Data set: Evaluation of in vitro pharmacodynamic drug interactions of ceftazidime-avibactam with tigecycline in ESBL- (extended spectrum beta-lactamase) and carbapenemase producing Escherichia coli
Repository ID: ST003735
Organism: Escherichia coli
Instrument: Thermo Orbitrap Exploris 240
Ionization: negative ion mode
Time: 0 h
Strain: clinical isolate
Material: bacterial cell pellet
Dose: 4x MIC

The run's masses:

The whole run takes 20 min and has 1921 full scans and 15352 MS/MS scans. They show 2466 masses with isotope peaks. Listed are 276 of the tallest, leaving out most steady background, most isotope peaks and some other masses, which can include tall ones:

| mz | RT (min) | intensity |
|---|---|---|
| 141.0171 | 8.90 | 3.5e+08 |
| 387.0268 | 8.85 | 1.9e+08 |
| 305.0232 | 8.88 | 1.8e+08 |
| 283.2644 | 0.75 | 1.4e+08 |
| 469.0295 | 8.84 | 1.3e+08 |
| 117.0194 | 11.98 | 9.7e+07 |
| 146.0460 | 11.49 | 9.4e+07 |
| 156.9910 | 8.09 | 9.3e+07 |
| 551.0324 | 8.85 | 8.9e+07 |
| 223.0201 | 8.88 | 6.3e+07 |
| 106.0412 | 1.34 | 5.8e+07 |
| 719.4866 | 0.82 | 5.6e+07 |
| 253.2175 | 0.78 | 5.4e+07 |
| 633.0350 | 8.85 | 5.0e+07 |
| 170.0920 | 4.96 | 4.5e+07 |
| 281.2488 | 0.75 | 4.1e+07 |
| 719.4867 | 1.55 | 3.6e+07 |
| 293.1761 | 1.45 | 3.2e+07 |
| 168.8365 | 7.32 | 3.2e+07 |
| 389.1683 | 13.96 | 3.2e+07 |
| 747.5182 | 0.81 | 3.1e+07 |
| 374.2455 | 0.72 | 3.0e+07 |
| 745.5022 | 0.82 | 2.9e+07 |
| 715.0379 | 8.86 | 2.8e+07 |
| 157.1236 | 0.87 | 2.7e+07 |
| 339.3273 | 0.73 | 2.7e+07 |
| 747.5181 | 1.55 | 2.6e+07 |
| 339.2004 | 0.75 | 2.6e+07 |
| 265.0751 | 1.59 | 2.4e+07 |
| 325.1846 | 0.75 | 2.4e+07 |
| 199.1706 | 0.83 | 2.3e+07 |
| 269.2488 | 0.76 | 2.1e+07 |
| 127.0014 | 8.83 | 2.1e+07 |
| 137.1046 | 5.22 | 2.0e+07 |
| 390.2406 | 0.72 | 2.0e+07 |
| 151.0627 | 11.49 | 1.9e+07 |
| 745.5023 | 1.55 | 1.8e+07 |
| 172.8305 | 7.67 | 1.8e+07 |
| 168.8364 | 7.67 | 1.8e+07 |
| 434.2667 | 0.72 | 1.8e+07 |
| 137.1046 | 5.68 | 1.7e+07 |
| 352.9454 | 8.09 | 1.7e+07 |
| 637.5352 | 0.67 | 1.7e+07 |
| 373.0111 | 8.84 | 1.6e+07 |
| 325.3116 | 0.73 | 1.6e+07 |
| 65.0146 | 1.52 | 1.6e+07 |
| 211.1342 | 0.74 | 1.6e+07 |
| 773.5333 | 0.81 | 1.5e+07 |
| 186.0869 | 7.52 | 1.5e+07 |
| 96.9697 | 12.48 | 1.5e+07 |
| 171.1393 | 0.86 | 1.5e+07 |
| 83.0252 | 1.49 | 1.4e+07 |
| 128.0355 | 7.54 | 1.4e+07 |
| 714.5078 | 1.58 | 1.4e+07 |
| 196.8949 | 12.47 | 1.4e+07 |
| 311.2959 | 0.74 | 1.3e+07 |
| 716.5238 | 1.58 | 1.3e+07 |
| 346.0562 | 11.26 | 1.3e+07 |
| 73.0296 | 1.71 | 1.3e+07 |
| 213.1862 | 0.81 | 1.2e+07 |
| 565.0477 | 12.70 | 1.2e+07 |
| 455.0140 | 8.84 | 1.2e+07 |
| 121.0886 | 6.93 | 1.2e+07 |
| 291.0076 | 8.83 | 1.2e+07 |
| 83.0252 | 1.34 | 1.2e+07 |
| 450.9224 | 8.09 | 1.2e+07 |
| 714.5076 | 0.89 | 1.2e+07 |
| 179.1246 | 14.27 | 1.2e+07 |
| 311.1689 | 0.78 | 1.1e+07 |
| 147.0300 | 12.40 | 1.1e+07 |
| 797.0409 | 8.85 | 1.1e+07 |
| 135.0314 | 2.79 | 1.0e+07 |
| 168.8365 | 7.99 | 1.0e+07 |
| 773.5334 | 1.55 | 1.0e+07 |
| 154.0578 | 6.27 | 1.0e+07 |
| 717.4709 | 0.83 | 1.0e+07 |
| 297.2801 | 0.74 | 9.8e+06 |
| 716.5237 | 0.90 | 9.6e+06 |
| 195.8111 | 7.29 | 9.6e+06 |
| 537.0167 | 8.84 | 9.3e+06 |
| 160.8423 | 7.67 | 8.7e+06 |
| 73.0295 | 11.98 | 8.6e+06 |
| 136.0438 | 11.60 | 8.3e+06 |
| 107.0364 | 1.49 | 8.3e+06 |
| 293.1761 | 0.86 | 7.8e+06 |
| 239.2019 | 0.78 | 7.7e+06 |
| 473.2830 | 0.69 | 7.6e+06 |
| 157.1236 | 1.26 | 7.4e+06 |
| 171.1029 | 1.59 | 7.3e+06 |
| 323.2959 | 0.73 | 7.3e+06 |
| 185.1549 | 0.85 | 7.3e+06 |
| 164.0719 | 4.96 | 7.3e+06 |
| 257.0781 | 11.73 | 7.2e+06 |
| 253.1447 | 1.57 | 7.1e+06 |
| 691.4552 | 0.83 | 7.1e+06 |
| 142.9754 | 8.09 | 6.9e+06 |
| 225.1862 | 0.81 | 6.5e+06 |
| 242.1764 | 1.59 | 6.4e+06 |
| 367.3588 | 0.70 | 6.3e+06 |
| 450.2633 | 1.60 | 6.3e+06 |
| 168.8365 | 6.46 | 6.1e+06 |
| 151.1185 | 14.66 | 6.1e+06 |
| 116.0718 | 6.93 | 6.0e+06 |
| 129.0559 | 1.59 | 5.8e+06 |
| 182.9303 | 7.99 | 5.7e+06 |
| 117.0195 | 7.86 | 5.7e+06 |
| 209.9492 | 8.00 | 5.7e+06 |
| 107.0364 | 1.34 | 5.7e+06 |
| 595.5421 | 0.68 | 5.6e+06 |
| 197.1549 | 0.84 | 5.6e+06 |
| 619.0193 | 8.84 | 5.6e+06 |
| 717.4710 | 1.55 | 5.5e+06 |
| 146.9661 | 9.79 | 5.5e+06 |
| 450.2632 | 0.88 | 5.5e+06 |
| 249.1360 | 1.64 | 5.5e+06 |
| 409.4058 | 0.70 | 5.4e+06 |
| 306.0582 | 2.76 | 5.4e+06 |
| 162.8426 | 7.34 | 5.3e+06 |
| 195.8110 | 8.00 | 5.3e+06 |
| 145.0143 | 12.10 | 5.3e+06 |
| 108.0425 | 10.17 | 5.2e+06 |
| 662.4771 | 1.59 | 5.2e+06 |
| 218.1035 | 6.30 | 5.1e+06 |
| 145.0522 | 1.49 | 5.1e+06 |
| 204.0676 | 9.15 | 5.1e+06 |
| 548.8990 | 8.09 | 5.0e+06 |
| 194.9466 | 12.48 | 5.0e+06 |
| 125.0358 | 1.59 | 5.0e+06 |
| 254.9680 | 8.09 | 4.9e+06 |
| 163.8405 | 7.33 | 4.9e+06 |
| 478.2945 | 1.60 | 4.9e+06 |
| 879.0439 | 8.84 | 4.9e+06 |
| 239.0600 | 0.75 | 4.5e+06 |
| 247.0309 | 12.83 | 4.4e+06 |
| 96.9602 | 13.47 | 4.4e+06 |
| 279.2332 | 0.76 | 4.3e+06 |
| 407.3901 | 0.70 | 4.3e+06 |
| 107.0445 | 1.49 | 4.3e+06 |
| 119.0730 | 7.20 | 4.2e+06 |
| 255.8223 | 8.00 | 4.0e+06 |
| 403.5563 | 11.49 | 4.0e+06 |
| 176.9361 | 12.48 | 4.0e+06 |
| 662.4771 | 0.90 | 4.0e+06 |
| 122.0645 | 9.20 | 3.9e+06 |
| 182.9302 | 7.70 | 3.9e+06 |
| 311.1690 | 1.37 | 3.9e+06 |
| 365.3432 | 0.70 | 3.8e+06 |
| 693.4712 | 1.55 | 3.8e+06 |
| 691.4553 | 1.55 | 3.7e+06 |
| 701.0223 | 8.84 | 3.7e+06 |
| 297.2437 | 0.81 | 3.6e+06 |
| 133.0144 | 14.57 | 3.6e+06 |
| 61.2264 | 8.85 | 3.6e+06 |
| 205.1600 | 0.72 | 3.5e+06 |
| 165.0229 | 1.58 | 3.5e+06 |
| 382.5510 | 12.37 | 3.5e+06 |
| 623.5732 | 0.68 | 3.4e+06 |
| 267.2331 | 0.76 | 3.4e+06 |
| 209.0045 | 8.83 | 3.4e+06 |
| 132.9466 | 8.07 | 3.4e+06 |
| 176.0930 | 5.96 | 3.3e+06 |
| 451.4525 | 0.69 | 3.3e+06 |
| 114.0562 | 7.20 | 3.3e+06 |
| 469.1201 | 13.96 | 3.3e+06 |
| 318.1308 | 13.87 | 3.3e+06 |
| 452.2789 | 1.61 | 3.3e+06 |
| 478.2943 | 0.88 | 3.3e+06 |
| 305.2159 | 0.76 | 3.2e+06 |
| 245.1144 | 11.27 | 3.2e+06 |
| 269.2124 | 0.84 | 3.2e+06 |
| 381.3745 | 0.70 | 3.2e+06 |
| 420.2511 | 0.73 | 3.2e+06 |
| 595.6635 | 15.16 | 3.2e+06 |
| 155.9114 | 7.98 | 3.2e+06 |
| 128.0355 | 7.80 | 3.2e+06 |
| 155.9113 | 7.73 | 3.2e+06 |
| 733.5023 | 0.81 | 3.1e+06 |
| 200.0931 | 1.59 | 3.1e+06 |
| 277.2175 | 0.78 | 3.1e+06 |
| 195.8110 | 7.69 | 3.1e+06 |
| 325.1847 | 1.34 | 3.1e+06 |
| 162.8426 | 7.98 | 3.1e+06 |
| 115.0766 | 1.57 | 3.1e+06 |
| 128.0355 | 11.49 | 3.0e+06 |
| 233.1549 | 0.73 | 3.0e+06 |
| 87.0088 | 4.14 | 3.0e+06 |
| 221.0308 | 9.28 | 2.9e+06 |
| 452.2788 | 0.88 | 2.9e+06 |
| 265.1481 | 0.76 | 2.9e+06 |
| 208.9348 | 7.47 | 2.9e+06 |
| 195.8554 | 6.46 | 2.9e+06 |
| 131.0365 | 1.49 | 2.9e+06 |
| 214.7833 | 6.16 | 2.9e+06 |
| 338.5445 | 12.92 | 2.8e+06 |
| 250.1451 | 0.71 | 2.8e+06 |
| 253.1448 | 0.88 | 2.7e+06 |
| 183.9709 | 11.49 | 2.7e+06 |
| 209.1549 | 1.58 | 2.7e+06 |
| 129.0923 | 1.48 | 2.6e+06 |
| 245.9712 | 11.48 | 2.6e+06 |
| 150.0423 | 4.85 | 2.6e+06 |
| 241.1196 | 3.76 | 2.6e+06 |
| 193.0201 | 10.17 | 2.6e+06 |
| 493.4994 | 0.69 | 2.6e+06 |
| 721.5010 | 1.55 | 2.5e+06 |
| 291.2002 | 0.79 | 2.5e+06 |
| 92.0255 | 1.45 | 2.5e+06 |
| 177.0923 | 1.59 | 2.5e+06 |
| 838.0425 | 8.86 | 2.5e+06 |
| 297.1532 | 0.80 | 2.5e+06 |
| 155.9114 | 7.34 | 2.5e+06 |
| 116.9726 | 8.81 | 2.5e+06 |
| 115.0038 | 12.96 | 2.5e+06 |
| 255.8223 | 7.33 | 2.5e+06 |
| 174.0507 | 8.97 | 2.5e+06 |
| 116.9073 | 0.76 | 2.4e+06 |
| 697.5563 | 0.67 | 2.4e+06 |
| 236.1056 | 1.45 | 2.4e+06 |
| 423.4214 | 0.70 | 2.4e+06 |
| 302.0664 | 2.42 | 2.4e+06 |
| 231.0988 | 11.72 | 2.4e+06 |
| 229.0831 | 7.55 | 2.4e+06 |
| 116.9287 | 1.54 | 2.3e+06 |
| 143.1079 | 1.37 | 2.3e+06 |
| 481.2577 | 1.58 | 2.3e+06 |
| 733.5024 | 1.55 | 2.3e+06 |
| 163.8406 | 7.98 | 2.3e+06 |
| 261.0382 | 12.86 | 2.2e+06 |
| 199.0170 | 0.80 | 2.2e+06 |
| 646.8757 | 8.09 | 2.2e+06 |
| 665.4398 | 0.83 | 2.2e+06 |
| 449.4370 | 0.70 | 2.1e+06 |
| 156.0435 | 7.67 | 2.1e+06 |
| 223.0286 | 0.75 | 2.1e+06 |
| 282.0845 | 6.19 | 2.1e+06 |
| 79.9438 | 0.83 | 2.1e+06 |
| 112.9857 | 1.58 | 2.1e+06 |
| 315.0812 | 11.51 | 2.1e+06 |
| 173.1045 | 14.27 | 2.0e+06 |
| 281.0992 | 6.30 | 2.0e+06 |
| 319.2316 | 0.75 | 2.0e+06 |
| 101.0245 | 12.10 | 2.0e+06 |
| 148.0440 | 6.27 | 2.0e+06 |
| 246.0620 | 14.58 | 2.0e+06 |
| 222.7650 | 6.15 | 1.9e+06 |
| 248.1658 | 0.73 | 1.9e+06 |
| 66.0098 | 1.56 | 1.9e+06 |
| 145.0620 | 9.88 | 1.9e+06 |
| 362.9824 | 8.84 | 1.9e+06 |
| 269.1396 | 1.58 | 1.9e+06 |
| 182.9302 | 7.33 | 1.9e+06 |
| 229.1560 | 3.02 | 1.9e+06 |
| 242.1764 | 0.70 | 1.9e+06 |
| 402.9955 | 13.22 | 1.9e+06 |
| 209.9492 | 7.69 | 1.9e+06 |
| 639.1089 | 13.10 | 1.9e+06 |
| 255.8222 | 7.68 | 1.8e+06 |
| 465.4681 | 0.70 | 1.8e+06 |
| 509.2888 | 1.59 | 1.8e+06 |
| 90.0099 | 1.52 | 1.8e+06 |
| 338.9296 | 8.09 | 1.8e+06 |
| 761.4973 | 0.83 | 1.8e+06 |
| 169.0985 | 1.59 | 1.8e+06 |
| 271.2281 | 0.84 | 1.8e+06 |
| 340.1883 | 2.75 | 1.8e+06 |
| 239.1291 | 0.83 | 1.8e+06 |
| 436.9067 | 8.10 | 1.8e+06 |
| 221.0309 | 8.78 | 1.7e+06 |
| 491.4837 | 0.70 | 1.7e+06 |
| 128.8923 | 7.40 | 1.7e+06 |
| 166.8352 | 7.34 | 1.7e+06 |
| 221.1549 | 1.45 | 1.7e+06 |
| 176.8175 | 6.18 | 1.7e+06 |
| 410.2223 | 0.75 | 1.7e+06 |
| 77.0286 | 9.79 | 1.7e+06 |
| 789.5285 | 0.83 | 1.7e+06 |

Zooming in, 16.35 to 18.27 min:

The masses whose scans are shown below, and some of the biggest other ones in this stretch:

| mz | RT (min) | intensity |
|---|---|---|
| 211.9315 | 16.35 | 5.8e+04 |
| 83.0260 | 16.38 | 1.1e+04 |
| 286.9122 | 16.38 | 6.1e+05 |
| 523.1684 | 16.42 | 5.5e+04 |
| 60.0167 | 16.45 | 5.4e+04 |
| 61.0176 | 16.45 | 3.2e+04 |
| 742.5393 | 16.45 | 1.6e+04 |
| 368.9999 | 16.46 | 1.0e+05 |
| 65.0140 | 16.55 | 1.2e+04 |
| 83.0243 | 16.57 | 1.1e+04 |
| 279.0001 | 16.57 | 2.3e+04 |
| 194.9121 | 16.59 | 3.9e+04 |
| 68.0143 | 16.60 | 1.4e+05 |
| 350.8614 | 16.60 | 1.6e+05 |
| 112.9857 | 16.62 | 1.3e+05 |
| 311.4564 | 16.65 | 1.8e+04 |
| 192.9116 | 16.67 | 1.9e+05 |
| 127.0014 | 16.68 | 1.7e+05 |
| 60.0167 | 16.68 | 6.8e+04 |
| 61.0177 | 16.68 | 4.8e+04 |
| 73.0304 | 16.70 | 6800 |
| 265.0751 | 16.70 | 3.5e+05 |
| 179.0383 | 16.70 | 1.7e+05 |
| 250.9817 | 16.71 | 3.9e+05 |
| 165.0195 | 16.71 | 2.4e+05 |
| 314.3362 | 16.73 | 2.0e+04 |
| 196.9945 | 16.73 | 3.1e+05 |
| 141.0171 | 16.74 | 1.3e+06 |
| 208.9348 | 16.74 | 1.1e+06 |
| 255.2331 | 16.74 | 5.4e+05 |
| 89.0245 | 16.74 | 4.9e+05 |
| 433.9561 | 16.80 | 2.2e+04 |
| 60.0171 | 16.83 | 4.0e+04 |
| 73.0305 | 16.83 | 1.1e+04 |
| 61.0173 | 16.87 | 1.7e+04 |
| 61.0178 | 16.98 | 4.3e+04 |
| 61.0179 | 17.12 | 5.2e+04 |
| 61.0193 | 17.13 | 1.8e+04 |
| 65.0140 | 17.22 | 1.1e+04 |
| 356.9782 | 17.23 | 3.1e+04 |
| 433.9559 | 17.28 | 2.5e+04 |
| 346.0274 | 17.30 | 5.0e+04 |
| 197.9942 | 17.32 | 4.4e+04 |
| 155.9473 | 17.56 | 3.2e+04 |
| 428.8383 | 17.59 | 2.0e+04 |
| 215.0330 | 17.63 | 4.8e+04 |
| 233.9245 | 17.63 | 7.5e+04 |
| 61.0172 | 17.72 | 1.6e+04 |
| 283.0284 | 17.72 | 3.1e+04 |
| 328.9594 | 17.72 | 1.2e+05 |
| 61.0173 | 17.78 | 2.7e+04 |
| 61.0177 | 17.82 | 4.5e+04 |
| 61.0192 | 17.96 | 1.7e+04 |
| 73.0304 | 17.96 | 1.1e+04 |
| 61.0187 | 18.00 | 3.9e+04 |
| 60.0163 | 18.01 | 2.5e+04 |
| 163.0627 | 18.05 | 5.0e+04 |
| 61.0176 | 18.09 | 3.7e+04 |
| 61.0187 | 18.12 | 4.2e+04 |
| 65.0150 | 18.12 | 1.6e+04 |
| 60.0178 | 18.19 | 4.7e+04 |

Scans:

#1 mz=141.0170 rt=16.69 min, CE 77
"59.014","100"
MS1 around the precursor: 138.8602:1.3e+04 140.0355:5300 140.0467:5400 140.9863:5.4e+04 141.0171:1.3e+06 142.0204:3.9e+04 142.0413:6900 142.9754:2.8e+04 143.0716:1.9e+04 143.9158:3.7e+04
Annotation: Tentative composition C4H6NaO4-. Another ion of the same compound would help confirm this. Confidence 0.82.
Assigned peaks:
- 59.014 C2H3O2- (loss of C2H3NaO2)

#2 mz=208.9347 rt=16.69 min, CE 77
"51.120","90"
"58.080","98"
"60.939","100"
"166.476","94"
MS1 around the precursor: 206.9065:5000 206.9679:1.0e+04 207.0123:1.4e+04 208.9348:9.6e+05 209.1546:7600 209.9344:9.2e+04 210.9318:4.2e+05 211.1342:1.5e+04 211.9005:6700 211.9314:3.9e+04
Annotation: Tentative composition C5H3Cl2N2OS-. This scan alone may not settle the call. Much of the strong signal is not assigned to this ion.

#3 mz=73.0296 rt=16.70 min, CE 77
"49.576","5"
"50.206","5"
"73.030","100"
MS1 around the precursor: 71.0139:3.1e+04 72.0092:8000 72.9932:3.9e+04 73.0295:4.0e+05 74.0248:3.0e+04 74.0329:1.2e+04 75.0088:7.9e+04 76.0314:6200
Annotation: Tentative composition C3H5O2-. This scan alone may not settle the call.

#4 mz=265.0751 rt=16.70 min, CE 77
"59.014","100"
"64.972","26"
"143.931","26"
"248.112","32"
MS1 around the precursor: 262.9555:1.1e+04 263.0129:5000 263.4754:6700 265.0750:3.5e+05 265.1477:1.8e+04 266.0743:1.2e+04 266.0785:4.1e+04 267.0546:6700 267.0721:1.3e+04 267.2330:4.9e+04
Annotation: C10H17O6S-; most likely C10H18O6S as [M-H]-. No structure assigned. This scan alone may not settle the call. Confidence 0.74.
Assigned peaks:
- 59.014 C2H3O2-

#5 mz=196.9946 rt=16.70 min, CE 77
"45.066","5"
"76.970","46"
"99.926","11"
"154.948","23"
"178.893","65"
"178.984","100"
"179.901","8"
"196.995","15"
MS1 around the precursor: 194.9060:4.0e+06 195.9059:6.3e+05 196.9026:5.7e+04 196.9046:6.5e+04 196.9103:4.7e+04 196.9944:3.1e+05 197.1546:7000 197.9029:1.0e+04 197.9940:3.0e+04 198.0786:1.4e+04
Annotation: Reads as inorganic or metal-containing ion. Confidence 0.80.

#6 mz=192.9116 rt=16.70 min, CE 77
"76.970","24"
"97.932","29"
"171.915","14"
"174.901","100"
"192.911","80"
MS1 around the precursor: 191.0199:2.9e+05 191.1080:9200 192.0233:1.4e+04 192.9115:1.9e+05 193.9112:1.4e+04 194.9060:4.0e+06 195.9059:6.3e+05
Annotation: Reads as inorganic or metal-containing ion. This scan alone may not settle the call. Confidence 0.78.

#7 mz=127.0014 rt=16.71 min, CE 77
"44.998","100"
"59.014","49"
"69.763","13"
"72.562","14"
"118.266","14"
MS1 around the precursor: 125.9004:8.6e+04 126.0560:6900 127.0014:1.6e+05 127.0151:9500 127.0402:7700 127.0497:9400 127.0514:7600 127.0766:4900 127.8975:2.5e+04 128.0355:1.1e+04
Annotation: Reads as salt cluster ion (C3H4O4Na-). Confidence 0.97.

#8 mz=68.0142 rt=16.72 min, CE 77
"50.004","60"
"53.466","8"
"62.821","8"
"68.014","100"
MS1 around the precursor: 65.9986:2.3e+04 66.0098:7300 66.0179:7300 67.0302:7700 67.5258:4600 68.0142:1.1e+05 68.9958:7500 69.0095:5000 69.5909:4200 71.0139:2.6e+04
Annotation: C3H2NO-; most likely C3H3NO as [M-H]-. No structure assigned. This scan alone may not settle the call. Confidence 0.86.
Assigned peaks:
- 50.004 C3N- (loss of H2O)
- 68.014 C3H2NO- precursor

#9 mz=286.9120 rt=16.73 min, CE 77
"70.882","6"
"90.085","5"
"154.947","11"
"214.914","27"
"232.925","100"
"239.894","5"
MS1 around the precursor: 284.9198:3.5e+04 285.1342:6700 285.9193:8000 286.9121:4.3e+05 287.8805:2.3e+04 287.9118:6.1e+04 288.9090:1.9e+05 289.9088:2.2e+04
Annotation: Reads as inorganic or metal-containing ion. This scan alone may not settle the call. Confidence 0.78.

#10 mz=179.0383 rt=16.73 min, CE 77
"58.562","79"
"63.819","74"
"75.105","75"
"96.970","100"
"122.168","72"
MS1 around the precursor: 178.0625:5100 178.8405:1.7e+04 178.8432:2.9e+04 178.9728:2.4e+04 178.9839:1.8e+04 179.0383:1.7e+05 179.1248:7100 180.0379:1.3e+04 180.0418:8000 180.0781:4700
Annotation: Reads as inorganic or metal-containing ion. This scan alone may not settle the call. Confidence 0.78.

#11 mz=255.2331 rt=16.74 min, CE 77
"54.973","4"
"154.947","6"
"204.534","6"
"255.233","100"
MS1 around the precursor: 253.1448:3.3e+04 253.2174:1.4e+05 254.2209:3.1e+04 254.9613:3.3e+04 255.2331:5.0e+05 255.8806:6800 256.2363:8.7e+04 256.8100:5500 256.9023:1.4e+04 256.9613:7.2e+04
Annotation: The ion is C16H31O2-. This scan alone may not settle the call.

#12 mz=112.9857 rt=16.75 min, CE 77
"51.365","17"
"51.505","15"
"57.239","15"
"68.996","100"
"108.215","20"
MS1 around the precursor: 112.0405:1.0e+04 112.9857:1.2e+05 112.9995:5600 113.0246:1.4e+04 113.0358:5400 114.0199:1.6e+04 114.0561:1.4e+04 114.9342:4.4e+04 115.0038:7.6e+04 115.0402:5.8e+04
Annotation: Likely Trifluoroacetic acid, O=C(O)C(F)(F)F (C2HF3O2, [M-H]-). Confidence 0.77. Likely class: Carboxylic acids and derivatives. This scan alone may not settle the call.
Possible structures for C2HF3O2 [M-H]- (probability):
- Trifluoroacetic acid, O=C(O)C(F)(F)F, p=77%
- none of these, p=23%
Assigned peaks:
- 68.996 CF3- (loss of CO2)

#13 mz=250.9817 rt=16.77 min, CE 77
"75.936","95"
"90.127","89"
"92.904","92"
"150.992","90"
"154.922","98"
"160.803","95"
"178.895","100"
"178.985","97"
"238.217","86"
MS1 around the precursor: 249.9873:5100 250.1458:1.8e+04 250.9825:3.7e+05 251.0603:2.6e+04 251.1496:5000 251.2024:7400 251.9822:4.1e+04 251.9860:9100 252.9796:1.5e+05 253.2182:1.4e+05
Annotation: Reads as inorganic or metal-containing ion. Confidence 0.65.

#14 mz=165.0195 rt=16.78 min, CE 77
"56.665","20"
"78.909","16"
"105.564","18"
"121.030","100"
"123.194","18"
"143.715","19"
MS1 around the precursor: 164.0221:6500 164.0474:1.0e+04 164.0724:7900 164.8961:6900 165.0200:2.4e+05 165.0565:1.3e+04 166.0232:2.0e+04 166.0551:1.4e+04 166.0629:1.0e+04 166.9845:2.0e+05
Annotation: C8H5O4-; most likely C8H6O4 as [M-H]-. No structure assigned. This scan alone may not settle the call. Confidence 0.90.
Assigned peaks:
- 121.030 C7H5O2- (loss of CO2)

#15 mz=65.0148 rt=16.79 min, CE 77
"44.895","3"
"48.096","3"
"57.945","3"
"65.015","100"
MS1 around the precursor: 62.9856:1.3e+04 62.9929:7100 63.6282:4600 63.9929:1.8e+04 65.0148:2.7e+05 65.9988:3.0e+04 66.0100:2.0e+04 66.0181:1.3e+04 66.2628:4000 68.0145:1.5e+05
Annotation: The ion is C3HN2-. This scan alone may not settle the call.

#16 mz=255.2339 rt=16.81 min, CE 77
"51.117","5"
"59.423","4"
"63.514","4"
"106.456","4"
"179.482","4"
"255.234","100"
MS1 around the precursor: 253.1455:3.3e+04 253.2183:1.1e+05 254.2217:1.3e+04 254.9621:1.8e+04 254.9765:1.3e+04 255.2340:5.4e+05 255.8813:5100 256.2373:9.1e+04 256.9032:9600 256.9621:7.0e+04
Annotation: The ion is C16H31O2-. This scan alone may not settle the call.

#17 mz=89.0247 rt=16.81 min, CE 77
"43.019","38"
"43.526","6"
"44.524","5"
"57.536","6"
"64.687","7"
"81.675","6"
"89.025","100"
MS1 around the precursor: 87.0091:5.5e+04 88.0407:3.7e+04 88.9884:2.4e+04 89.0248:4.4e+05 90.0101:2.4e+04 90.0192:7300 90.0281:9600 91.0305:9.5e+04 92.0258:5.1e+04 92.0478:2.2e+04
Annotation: The ion is C3H5O3-. This scan alone may not settle the call. Confidence 0.98.
Assigned peaks:
- 43.019 C2H3O- (loss of CH2O2)
- 89.025 C3H5O3- precursor

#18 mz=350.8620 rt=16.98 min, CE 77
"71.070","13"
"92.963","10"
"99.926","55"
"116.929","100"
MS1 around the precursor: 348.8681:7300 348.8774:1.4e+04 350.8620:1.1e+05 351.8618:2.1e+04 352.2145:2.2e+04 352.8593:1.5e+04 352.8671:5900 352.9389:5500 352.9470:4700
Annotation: Reads as inorganic or metal-containing ion. Confidence 0.65.

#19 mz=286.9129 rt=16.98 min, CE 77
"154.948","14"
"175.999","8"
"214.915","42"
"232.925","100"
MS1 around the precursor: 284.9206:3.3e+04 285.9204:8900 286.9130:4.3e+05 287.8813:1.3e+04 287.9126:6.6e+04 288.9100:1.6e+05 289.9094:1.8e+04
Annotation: Reads as inorganic or metal-containing ion. This scan alone may not settle the call. Confidence 0.78.

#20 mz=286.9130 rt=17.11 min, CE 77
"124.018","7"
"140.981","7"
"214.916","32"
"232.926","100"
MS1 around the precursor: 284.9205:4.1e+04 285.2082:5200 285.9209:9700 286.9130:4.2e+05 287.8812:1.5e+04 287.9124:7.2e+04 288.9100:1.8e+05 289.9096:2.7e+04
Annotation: Reads as inorganic or metal-containing ion. Confidence 0.65.

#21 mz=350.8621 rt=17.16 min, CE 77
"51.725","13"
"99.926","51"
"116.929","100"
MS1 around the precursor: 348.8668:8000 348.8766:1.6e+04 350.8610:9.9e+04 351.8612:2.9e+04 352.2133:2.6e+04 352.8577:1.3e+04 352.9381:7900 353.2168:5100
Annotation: Reads as inorganic or metal-containing ion. Confidence 0.80.

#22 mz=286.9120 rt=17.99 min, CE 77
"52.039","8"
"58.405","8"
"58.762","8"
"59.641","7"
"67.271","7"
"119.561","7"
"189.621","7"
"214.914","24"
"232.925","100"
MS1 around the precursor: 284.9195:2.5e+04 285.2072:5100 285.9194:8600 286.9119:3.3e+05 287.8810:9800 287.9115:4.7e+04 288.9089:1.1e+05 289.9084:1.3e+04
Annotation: Reads as inorganic or metal-containing ion. This scan alone may not settle the call. Confidence 0.78.

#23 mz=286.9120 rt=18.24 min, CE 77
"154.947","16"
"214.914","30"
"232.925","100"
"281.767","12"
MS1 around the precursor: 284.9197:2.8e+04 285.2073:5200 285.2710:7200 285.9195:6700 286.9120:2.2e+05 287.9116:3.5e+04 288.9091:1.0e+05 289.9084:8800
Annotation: Reads as inorganic or metal-containing ion. This scan alone may not settle the call. Confidence 0.78.

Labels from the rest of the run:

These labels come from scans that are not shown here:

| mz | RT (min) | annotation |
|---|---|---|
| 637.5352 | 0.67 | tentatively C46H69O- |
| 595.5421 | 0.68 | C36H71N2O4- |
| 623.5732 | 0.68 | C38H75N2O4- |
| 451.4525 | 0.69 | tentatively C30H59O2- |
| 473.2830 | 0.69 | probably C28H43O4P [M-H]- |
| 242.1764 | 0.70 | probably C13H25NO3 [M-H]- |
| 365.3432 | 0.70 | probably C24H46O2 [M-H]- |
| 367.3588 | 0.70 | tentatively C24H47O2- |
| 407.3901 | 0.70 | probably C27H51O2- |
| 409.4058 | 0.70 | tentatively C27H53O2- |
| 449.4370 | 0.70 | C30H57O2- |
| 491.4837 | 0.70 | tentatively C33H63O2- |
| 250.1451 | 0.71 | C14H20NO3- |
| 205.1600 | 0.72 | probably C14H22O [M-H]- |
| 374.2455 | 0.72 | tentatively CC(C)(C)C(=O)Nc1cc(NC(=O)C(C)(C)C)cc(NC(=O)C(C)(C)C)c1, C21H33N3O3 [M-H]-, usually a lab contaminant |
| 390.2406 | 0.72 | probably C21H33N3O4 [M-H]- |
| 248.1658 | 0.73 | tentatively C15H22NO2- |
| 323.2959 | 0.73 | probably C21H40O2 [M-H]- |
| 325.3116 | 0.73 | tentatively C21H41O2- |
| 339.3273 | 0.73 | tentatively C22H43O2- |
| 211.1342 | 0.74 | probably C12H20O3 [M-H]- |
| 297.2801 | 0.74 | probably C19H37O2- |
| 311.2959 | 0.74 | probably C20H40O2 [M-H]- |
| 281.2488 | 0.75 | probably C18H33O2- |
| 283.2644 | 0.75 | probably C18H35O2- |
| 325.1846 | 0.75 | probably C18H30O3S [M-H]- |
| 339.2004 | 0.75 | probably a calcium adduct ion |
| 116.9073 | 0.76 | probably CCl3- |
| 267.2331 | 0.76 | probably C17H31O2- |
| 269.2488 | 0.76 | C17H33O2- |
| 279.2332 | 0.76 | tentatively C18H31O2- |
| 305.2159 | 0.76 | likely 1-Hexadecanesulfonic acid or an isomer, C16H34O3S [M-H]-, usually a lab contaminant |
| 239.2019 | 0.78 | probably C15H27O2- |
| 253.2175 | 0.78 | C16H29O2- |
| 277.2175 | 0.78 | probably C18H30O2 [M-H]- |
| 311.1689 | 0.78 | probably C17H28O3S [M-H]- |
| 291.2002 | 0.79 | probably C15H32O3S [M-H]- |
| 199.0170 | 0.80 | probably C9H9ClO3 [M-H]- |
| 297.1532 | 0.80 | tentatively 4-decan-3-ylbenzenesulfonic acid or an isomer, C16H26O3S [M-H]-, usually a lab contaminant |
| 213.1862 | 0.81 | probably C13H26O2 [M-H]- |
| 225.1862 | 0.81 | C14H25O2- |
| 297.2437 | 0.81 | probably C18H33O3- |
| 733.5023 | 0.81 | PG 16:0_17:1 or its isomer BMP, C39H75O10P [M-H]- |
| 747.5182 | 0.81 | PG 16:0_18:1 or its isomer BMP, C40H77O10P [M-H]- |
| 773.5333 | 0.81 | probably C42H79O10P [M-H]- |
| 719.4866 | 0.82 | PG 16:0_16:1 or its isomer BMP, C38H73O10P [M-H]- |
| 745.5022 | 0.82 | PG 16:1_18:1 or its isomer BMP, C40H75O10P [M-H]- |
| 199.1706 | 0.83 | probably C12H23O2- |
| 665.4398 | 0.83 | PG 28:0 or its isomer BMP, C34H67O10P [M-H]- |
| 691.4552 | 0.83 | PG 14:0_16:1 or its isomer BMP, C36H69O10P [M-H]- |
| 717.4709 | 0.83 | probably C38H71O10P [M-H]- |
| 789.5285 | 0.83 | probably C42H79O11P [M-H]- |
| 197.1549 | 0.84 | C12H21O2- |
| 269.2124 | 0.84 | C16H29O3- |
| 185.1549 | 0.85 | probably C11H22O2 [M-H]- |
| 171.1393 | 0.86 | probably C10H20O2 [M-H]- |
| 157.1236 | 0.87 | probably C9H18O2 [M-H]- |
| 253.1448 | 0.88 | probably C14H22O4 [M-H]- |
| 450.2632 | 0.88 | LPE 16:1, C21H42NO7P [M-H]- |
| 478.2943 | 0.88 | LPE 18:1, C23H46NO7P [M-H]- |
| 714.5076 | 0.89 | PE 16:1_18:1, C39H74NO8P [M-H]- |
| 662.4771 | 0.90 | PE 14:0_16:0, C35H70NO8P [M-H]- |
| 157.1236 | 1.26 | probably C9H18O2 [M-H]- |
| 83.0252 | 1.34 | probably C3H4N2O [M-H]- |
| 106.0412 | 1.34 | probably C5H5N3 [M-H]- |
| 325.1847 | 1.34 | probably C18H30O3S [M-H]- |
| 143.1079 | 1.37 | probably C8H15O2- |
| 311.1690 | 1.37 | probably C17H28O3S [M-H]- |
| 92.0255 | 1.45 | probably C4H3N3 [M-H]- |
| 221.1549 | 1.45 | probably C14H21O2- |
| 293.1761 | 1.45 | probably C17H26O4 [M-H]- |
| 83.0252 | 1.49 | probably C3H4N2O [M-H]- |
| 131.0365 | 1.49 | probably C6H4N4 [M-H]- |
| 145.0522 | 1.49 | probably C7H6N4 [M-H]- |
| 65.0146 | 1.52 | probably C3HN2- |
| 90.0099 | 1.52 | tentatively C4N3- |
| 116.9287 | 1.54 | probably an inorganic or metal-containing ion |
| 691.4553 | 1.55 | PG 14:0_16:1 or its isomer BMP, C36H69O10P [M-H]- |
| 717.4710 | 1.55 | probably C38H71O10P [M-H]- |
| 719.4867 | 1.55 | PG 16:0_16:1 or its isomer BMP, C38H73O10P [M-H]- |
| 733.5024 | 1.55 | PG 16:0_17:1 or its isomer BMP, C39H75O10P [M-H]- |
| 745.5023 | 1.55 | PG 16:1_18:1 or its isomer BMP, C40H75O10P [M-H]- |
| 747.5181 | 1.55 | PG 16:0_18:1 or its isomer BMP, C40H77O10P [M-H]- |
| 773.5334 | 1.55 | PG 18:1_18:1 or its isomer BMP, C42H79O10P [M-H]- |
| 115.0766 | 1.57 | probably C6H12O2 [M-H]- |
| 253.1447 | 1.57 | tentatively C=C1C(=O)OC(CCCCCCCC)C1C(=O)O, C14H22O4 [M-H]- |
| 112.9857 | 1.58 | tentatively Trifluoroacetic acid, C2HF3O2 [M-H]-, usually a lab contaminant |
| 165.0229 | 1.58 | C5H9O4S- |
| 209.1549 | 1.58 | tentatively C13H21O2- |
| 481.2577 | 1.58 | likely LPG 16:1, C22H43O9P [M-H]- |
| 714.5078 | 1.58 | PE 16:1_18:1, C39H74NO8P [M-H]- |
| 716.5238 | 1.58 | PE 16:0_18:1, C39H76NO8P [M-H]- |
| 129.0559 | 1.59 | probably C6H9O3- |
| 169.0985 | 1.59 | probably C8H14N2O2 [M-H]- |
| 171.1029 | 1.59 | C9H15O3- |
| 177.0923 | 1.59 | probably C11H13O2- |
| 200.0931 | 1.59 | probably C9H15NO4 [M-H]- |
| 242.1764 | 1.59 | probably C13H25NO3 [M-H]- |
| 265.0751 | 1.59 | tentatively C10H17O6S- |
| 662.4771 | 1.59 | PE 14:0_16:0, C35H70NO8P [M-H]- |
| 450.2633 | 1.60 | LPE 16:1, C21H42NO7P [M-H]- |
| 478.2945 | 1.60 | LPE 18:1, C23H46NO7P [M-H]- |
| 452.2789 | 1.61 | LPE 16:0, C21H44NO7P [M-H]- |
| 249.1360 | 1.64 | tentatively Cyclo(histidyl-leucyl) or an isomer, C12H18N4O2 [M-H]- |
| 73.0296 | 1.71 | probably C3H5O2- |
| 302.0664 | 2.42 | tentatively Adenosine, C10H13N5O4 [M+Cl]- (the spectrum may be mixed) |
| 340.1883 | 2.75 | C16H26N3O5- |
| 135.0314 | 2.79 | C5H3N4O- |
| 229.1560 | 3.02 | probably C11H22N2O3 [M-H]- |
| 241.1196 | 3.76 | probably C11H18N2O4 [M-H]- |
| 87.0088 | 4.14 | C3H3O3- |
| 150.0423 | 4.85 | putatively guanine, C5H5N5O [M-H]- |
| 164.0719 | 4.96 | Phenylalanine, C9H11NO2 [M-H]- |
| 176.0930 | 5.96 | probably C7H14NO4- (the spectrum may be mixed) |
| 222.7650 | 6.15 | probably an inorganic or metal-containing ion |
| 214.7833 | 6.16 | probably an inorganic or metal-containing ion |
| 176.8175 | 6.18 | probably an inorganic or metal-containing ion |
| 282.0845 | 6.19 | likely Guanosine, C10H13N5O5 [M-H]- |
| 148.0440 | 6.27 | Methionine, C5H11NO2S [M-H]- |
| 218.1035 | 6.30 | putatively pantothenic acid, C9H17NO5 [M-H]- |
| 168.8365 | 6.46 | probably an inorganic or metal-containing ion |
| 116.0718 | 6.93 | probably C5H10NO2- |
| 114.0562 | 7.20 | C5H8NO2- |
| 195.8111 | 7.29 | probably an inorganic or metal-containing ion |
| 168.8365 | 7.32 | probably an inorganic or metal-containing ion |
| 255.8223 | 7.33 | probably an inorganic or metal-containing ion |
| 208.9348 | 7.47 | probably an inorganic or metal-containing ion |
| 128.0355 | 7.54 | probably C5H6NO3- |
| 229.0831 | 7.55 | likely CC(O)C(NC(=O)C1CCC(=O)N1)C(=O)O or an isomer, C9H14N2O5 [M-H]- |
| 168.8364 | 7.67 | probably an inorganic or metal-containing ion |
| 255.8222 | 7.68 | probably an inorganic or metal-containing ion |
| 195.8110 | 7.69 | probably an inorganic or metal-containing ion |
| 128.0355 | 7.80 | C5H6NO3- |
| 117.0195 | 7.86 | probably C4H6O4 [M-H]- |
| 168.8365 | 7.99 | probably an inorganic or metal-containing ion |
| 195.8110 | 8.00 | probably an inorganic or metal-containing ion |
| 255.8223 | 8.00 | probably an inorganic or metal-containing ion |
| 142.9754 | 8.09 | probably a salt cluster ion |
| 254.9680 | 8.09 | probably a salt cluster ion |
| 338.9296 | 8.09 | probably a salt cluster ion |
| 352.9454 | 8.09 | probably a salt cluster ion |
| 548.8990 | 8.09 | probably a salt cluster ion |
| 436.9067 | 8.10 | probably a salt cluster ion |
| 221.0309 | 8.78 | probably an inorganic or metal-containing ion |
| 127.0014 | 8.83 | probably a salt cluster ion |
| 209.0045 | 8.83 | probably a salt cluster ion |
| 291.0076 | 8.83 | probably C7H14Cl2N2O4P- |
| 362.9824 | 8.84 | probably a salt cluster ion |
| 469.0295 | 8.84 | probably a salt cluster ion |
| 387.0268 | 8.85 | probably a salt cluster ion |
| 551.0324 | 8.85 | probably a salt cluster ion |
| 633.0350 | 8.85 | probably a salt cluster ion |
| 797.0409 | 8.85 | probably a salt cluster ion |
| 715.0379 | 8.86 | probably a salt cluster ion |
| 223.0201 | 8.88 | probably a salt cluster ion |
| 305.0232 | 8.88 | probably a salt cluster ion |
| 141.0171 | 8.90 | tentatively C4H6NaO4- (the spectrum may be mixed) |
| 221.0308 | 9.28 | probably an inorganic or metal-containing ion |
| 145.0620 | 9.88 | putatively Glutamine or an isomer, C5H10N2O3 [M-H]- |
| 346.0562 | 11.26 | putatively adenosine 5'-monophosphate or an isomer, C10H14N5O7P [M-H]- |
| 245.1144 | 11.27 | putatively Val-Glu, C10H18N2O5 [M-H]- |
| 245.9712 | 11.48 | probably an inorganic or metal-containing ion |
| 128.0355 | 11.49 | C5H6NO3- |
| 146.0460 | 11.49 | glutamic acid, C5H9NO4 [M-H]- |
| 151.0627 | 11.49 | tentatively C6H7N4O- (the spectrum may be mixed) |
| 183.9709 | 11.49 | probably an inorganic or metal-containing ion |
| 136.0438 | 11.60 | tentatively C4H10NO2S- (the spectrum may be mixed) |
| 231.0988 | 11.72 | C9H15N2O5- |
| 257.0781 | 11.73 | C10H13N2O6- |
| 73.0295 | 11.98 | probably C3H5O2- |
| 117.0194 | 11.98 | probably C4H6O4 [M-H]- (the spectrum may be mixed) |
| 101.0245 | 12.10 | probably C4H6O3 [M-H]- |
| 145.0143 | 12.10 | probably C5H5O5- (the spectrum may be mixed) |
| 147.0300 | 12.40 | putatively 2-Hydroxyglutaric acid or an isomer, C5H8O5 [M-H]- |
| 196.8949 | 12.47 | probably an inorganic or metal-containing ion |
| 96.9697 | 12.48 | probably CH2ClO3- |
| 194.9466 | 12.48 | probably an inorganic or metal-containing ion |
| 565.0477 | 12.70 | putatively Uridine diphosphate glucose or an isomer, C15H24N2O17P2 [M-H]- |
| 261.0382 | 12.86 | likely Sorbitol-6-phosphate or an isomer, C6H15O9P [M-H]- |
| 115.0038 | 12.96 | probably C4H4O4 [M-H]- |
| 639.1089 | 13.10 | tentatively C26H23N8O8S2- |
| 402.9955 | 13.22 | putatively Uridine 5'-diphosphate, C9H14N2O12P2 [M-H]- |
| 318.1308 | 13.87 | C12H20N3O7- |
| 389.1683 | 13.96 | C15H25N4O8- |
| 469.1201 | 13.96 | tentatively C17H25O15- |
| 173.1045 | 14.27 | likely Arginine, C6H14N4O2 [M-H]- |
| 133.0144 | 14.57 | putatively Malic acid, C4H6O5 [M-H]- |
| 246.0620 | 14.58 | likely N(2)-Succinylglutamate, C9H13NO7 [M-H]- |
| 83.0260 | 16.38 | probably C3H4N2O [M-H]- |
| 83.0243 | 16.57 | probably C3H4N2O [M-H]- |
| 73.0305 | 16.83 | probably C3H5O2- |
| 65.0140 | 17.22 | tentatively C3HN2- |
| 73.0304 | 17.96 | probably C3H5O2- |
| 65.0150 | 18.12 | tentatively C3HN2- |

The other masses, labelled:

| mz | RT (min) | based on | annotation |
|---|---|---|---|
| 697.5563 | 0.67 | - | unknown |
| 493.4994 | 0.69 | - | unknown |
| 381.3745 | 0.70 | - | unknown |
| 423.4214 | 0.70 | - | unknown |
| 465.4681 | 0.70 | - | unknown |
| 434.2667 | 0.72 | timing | probably [M+CH3COO]- of the molecule that gives 374.2455 (C21H33N3O3), usually a lab contaminant |
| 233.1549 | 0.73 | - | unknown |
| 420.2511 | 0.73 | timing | probably [M+HCOO]- of the molecule that gives 374.2455 (C21H33N3O3), usually a lab contaminant |
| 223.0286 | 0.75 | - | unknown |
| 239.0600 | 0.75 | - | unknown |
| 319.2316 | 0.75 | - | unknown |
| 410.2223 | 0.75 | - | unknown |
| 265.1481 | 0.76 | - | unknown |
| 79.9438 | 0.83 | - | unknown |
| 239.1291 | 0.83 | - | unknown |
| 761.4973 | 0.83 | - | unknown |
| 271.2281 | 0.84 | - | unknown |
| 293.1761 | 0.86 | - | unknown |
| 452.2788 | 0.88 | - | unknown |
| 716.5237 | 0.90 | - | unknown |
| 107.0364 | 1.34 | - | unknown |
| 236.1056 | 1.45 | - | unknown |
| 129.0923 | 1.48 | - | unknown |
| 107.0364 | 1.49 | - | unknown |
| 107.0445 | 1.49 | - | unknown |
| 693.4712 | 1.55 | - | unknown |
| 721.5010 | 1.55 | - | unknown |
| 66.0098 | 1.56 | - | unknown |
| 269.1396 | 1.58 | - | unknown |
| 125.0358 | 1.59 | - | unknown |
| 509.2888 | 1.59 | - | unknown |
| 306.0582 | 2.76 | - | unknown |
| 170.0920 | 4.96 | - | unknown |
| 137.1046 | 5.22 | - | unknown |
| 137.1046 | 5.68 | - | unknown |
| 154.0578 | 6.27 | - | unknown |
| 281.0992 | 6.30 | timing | probably [M+NO3]- of the molecule that gives 218.1035 (putatively pantothenic acid) |
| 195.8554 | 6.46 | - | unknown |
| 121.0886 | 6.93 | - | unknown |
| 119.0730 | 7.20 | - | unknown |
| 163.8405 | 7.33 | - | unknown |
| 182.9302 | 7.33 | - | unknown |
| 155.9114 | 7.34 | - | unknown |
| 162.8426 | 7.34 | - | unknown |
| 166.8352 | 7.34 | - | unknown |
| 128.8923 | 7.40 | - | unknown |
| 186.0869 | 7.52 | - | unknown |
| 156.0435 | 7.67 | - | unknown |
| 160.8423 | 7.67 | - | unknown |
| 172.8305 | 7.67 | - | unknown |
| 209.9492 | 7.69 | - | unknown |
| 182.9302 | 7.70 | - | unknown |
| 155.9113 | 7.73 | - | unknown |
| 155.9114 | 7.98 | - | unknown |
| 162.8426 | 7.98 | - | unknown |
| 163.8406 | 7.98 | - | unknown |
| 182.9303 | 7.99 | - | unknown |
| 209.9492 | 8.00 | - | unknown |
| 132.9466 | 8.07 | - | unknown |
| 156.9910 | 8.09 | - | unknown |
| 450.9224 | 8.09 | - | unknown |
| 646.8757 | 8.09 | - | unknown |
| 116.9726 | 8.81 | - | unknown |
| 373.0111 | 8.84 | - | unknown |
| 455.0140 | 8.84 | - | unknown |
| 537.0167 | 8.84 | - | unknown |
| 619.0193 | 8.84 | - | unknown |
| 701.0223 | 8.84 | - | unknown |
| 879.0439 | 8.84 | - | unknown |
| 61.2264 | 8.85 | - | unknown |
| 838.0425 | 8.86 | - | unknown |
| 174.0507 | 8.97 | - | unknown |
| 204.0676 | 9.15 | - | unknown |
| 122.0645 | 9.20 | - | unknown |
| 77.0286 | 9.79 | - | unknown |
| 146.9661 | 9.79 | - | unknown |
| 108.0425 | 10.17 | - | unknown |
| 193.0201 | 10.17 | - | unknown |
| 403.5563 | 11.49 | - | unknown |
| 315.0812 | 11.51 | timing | probably [2M+Na-2H]- of the molecule that gives 146.0460 (glutamic acid) |
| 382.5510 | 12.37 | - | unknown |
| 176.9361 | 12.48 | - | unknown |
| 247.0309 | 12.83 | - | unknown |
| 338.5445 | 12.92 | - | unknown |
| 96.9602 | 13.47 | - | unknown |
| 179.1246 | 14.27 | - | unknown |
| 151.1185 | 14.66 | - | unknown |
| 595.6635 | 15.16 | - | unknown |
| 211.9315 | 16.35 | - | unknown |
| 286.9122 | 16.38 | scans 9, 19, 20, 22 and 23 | probably an inorganic or metal-containing ion |
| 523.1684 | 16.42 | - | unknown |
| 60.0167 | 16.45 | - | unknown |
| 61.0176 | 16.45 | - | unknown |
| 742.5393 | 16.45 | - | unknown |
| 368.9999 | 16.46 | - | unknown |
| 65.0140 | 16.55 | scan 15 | probably C3HN2- |
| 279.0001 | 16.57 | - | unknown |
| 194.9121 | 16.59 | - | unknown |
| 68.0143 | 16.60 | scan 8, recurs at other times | probably C3H3NO [M-H]- (perhaps background, or a peak's tail) |
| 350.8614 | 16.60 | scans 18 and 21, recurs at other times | probably an inorganic or metal-containing ion (perhaps background, or a peak's tail) |
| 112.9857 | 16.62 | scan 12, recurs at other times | likely Trifluoroacetic acid, C2HF3O2 [M-H]-, usually a lab contaminant (perhaps background, or a peak's tail) |
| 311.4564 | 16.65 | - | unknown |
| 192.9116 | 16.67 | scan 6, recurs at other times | probably an inorganic or metal-containing ion (perhaps background, or a peak's tail) |
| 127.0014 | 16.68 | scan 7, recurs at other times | probably a salt cluster ion (perhaps background, or a peak's tail) |
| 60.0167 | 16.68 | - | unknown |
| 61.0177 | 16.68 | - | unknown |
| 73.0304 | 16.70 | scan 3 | tentatively C3H5O2- |
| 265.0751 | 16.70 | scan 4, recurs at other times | probably C10H18O6S [M-H]- (perhaps background, or a peak's tail) |
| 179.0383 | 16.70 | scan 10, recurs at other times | probably an inorganic or metal-containing ion (perhaps background, or a peak's tail) |
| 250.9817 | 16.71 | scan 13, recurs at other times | probably an inorganic or metal-containing ion (perhaps background, or a peak's tail) |
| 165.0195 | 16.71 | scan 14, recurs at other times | probably C8H6O4 [M-H]- (perhaps background, or a peak's tail) |
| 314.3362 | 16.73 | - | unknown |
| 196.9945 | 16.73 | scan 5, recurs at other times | probably an inorganic or metal-containing ion (perhaps background, or a peak's tail) |
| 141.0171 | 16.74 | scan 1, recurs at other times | tentatively C4H6NaO4- (perhaps background, or a peak's tail) |
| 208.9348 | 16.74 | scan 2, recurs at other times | tentatively C5H3Cl2N2OS- (the spectrum may be mixed) (perhaps background, or a peak's tail) |
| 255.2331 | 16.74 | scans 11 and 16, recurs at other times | probably C16H31O2- (perhaps background, or a peak's tail) |
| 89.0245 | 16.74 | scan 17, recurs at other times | probably C3H5O3- (perhaps background, or a peak's tail) |
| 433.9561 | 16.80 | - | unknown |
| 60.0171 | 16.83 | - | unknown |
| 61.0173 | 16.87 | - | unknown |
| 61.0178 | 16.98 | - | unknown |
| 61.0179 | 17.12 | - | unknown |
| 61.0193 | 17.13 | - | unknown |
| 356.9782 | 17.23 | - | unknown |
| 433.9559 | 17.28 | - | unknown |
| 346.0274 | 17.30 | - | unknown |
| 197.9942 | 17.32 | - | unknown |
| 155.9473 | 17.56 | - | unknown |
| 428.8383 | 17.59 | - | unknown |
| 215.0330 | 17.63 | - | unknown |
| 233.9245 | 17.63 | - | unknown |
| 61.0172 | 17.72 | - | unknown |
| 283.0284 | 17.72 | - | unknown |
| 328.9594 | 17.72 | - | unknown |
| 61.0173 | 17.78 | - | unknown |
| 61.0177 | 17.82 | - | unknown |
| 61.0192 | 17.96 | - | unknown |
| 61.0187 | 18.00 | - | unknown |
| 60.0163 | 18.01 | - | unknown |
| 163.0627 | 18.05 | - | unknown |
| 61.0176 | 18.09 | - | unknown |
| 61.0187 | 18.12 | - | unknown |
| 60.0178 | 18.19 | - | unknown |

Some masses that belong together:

- At 0.72 min, 3 masses probably come from one molecule, tentatively CC(C)(C)C(=O)Nc1cc(NC(=O)C(C)(C)C)cc(NC(=O)C(C)(C)C)c1 (C21H33N3O3), usually a lab contaminant: 374.2455 [M-H]-, 420.2511 [M+HCOO]- and 434.2667 [M+CH3COO]-.
- At 6.30 min, 2 masses probably come from one molecule, putatively pantothenic acid (C9H17NO5): 218.1035 [M-H]- and 281.0992 [M+NO3]-.
- At 11.49 min, 2 masses probably come from one molecule, glutamic acid (C5H9NO4): 146.0460 [M-H]- and 315.0812 [2M+Na-2H]-.